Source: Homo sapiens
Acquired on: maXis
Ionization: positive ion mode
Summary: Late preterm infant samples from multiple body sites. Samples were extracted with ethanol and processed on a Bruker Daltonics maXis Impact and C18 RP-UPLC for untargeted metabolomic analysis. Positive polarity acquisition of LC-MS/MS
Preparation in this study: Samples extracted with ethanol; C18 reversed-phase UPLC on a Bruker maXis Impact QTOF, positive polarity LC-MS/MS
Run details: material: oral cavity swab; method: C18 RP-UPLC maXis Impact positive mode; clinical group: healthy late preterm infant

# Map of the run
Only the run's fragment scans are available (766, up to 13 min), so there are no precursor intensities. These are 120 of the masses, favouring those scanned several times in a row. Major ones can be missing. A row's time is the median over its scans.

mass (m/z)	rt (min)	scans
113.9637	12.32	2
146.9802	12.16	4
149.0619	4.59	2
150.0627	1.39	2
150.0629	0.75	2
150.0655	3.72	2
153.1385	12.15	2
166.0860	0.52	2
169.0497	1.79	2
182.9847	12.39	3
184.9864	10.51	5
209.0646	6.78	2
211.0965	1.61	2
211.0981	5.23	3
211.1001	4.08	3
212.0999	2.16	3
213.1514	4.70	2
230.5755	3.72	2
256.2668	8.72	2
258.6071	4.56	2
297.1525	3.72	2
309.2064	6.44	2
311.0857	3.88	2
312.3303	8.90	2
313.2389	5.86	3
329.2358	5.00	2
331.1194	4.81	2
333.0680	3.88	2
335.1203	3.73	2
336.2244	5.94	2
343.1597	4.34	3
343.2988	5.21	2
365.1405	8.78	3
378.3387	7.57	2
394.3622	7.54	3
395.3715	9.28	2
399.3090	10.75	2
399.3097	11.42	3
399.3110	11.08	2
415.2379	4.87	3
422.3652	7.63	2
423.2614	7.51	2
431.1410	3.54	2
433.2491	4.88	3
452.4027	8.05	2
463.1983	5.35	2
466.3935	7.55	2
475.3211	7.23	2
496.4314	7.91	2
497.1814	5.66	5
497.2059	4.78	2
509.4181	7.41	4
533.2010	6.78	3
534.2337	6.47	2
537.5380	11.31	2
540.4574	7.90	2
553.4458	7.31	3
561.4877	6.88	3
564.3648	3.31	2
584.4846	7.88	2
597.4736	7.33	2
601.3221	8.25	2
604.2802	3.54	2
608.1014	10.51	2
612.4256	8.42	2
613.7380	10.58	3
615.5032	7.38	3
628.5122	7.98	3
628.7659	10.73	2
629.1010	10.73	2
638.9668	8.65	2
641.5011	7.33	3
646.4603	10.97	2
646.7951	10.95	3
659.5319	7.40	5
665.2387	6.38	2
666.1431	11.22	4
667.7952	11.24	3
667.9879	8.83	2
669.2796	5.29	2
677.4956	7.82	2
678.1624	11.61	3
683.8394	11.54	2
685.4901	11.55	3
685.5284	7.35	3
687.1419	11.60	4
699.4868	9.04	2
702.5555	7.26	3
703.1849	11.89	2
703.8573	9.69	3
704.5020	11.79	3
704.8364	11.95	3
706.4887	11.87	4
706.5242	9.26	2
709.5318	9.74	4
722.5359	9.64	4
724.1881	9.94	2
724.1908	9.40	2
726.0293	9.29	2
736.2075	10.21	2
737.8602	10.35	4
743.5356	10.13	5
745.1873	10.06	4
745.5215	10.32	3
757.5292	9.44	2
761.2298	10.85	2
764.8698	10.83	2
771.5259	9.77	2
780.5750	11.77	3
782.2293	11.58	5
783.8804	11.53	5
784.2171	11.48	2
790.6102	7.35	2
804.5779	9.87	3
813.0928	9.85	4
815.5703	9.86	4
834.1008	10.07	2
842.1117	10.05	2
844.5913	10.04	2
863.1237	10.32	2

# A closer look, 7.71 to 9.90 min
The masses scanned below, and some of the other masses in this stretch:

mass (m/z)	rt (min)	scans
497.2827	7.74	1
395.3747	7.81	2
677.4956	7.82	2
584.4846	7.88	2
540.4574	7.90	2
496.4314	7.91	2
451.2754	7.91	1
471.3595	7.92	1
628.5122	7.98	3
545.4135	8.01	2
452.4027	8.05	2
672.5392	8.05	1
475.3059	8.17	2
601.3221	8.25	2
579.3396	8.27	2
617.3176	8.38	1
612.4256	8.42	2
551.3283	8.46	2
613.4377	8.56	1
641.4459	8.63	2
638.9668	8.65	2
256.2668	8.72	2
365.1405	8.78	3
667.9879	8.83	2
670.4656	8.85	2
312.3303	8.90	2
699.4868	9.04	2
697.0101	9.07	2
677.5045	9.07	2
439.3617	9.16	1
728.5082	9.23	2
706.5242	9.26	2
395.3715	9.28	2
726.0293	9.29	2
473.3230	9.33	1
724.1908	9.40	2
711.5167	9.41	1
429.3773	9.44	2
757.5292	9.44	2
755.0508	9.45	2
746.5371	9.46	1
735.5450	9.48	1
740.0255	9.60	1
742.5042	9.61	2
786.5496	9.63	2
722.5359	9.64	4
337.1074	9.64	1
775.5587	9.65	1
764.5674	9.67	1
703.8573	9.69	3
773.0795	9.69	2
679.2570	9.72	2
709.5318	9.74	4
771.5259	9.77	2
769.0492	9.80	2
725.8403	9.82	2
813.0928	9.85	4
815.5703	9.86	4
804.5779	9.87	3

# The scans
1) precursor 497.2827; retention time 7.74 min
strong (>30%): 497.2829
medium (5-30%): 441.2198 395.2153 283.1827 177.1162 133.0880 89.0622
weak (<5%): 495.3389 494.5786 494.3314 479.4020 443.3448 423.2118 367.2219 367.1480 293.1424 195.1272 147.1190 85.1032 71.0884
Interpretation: Neutral losses: C4H8 to 441.2198. By mass alone: 85.1032 C6H13+. No confident formula. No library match.

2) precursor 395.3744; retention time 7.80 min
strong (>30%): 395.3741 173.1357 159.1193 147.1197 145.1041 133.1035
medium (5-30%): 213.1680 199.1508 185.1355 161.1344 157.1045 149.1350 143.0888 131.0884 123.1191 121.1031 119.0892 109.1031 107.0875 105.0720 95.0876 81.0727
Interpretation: By mass alone: 121.1031 C9H13+, 109.1031 C8H13+, 107.0875 C8H11+, 95.0876 C7H11+. No confident formula. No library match.

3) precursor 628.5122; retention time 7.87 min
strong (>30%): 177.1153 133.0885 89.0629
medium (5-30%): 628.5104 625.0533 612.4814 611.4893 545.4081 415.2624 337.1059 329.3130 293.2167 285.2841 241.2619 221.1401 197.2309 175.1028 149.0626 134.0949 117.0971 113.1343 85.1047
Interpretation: Neutral losses: NH3 to 611.4893. By mass alone: 113.1343 C8H17+. No confident formula. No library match.

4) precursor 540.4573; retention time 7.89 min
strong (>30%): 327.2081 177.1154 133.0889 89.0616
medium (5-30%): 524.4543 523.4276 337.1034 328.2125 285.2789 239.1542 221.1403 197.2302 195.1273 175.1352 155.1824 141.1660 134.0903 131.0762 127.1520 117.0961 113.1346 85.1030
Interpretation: Ion formula probably C32H62NO5+. This scan alone may not settle the call. Confidence 0.65.
Fragment ions:
- m/z 285.2789 C18H37O2+
- m/z 85.1030 C6H13+

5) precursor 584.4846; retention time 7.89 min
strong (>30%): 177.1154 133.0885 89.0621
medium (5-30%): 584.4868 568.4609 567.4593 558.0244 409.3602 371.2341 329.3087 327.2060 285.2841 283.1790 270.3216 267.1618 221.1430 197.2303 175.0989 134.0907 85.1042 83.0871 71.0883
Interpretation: Ion formula probably C34H66NO6+. The call may need more than this one scan. Confidence 0.53.
Fragment ions:
- m/z 584.4868 C34H66NO6+ (precursor)
- m/z 568.4609 C33H62NO6+ loss of CH4
- m/z 567.4593 C34H63O6+ loss of NH3
- m/z 329.3087 C20H41O3+
- m/z 267.1618 C15H23O4+
- m/z 83.0871 C6H11+

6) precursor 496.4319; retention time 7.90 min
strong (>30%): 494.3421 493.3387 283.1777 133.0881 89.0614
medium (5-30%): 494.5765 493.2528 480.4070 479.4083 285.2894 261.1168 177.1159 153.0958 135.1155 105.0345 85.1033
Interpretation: Neutral losses: NH3 to 479.4083. By mass alone: 89.0614 C4H9O2+. Commonly read as 89.0614 (polyethylene glycol unit), though other structures fit. No confident formula. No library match.

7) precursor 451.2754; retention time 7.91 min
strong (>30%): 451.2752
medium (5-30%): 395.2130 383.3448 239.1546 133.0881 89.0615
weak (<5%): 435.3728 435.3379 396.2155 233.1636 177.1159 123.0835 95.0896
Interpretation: Neutral losses: C4H8 to 395.2130. By mass alone: 89.0615 C4H9O2+. Commonly read as 89.0615 (polyethylene glycol unit), though other structures fit. No confident formula. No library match.

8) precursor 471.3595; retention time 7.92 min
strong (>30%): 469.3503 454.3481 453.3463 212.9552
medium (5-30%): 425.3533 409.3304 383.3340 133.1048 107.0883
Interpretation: Ion formula probably C29H47N2O3+. This scan alone may not settle the call. Confidence 0.90.
Fragment ions:
- m/z 453.3463 C29H45N2O2+ loss of H2O
- m/z 425.3533 C28H45N2O+ loss of CH2O2
- m/z 383.3340 C27H43O+ loss of C2H4N2O2

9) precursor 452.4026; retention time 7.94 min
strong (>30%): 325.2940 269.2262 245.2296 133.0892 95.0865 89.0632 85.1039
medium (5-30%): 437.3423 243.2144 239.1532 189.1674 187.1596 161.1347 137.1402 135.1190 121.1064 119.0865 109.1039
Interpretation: By mass alone: 135.1190 C10H15+, 95.0865 C7H11+. No confident formula. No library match.

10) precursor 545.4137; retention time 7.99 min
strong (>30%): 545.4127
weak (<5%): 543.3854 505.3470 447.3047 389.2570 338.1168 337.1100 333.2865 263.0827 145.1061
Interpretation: Ion formula probably C32H58NaO5+. This ion alone may not settle the call.

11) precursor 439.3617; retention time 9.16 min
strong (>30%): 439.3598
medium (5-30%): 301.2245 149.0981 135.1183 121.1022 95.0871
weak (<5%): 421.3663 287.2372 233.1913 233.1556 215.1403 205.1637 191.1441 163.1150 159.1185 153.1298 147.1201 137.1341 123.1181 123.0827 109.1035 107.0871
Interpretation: The ion is C30H47O2+. Confidence 0.94.
Fragment ions:
- m/z 439.3598 C30H47O2+ (precursor)
- m/z 287.2372 C20H31O+
- m/z 233.1913 C16H25O+
- m/z 233.1556 C15H21O2+
- m/z 191.1441 C13H19O+
- m/z 159.1185 C12H15+
- m/z 149.0981 C10H13O+
- m/z 137.1341 C10H17+
- m/z 135.1183 C10H15+
- m/z 123.1181 C9H15+
- m/z 121.1022 C9H13+
- m/z 107.0871 C8H11+
- m/z 95.0871 C7H11+

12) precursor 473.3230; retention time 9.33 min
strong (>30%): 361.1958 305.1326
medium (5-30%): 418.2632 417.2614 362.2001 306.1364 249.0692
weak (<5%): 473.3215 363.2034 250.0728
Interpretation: C29H46O3P+; most likely C29H45O3P as [M+H]+. No structure assigned. Confidence 0.94. Likely class: Benzene and substituted derivatives.
Chance of each structure for C29H45O3P [M+H]+:
- CC(C)(C)c1ccc(OP(C)(=O)Oc2ccc(C(C)(C)C)cc2C(C)(C)C)c(C(C)(C)C)c1 0.25
- bis(2,4-ditert-butylphenyl) methyl phosphite, COP(Oc1ccc(C(C)(C)C)cc1C(C)(C)C)Oc1ccc(C(C)(C)C)cc1C(C)(C)C 0.14
- Cc1cc(C(C)(C)C)c(OP(O)Oc2ccc(C(C)(C)C)cc2C(C)(C)C)c(C(C)(C)C)c1 0.11
- something else 0.50
Fragment ions:
- m/z 473.3215 C29H46O3P+ (precursor)
- m/z 361.1958 C21H30O3P+
- m/z 305.1326 C17H22O3P+

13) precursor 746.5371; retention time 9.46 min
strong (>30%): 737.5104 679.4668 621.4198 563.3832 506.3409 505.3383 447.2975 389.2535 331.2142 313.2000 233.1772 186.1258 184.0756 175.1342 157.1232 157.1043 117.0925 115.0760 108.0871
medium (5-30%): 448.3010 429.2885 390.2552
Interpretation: No confident formula. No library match.

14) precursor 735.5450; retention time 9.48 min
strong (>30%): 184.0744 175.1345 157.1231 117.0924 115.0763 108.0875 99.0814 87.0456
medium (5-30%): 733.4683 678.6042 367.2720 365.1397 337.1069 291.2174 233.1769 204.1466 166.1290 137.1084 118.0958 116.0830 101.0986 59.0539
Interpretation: Ion formula probably C42H76N2O6P+. This scan alone may not settle the call. Confidence 0.85.
Fragment ions:
- m/z 157.1231 C9H17O2+
- m/z 117.0924 C6H13O2+
- m/z 115.0763 C6H11O2+
- m/z 99.0814 C6H11O+
- m/z 87.0456 C4H7O2+

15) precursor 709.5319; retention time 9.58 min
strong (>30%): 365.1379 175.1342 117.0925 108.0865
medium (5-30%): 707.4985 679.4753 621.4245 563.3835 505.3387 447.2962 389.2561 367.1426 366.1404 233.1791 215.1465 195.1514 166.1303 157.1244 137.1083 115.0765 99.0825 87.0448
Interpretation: By mass alone: 157.1244 C9H17O2+, 137.1083 C8H13N2+, 99.0825 C6H11O+, 87.0448 C4H7O2+. No confident formula. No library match.

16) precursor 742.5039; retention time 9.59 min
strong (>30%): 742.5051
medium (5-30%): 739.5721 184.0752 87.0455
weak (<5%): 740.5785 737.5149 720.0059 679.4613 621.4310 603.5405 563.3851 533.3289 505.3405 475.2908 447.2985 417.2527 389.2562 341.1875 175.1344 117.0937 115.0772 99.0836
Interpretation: By mass alone: 115.0772 C6H11O2+, 87.0455 C4H7O2+. No confident formula. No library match.

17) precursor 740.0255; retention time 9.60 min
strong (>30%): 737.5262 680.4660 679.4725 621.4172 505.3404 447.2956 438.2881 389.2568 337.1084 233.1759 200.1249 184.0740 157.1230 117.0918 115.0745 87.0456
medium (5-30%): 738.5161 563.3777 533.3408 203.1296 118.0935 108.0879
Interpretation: By mass alone: 87.0456 C4H7O2+. No confident formula. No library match.

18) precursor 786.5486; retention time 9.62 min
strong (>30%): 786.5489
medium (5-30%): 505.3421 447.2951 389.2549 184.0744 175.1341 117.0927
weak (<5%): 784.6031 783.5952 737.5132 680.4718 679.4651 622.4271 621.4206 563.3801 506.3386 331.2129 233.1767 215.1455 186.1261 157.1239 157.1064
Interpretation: Ion formula probably C44H78NNaO7P+. This ion alone may not settle the call. Confidence 0.75.
Fragment ions:
- m/z 786.5489 C44H78NNaO7P+ (precursor)
- m/z 233.1767 C12H25O4+
- m/z 215.1455 C15H19O+
- m/z 175.1341 C9H19O3+
- m/z 157.1239 C9H17O2+
- m/z 117.0927 C6H13O2+

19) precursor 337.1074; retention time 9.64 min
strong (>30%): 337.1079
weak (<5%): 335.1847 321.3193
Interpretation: Ion formula probably C18H18NaO5+. This scan alone may not settle the call.

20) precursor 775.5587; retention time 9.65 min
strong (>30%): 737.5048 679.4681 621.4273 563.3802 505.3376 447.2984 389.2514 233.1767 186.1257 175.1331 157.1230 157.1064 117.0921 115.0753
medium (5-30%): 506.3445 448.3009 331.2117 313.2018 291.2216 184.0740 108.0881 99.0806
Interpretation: No confident formula. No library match.

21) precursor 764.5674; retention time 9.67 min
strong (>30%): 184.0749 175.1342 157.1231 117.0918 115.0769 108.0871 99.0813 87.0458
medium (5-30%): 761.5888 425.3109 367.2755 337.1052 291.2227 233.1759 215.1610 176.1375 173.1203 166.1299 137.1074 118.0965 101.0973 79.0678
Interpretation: A weak lead: PC O-36:6, C44H78NO7P, [M+H]+. This scan alone may not settle the call. Confidence 0.60.
Fragment ions:
- m/z 425.3109 C28H41O3+
- m/z 233.1759 C12H25O4+
- m/z 175.1342 C9H19O3+
- m/z 157.1231 C9H17O2+
- m/z 117.0918 C6H13O2+
- m/z 115.0769 C6H11O2+
- m/z 101.0973 C6H13O+
- m/z 99.0813 C6H11O+
- m/z 87.0458 C4H7O2+

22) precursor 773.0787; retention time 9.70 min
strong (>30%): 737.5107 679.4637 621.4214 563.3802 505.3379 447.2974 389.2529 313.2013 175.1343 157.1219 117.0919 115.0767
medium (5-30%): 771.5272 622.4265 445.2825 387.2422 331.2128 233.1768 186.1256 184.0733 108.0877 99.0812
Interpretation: No confident formula. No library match.

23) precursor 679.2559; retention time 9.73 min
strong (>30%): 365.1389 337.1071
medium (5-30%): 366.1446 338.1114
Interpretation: Candidate ion formulas, none certain: C33H43O15+ 0.18; C40H39O10+ 0.09. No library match.

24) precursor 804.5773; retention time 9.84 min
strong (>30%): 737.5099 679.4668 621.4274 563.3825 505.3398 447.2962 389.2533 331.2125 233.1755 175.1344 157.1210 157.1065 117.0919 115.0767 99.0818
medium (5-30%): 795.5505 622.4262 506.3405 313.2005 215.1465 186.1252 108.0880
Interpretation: No confident formula. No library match.

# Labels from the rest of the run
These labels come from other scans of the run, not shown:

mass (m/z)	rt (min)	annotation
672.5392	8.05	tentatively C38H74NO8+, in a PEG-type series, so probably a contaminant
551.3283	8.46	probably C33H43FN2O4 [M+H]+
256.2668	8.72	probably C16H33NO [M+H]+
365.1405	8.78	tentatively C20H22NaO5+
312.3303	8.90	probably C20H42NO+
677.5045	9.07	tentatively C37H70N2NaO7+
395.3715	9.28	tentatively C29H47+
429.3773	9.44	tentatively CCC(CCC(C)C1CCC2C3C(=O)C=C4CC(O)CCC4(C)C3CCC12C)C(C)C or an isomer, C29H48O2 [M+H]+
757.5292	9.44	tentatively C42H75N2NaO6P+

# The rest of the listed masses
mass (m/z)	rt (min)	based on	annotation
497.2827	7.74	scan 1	unassigned
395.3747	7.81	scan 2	unassigned
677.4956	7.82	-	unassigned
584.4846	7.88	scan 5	tentatively C34H66NO6+, in a PEG-type series, so probably a contaminant
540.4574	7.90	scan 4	tentatively C32H62NO5+, in a PEG-type series, so probably a contaminant
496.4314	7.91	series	likely an ethoxylated polymer, one of a series 44.026 Da apart in neutral mass
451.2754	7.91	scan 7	unassigned
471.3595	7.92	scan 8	tentatively C29H47N2O3+
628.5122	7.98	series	likely an ethoxylated polymer, one of a series 44.026 Da apart in neutral mass
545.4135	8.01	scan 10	tentatively C32H58NaO5+
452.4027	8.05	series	likely an ethoxylated polymer, one of a series 44.026 Da apart in neutral mass
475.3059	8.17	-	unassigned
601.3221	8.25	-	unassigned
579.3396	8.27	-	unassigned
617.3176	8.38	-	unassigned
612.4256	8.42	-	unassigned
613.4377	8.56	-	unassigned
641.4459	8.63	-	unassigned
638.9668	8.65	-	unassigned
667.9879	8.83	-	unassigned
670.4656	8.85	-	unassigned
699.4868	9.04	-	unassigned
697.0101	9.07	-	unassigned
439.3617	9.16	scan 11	C30H47O2+
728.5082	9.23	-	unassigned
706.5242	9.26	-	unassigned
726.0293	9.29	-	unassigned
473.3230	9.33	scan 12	probably C29H45O3P [M+H]+
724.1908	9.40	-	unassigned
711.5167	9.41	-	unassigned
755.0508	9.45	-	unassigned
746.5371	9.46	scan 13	unassigned
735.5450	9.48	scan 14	tentatively C42H76N2O6P+
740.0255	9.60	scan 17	unassigned
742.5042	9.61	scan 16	unassigned
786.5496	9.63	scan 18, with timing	probably [M+Na]+ of the molecule that gives 764.5674 (tentatively PC O-36:6)
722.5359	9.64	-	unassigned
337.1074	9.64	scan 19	tentatively C18H18NaO5+
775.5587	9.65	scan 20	unassigned
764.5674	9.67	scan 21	tentatively PC O-36:6, C44H78NO7P [M+H]+
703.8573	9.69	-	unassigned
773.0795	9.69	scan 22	unassigned
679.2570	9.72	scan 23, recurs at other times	unassigned (perhaps background, or a peak's tail)
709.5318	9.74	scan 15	unassigned
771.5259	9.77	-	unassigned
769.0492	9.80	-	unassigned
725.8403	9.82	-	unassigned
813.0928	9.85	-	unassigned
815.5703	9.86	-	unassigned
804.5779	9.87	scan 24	unassigned

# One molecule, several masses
- At 9.67 min, 2 masses probably come from one molecule, tentatively PC O-36:6 (C44H78NO7P): 764.5674 [M+H]+ and 786.5496 [M+Na]+.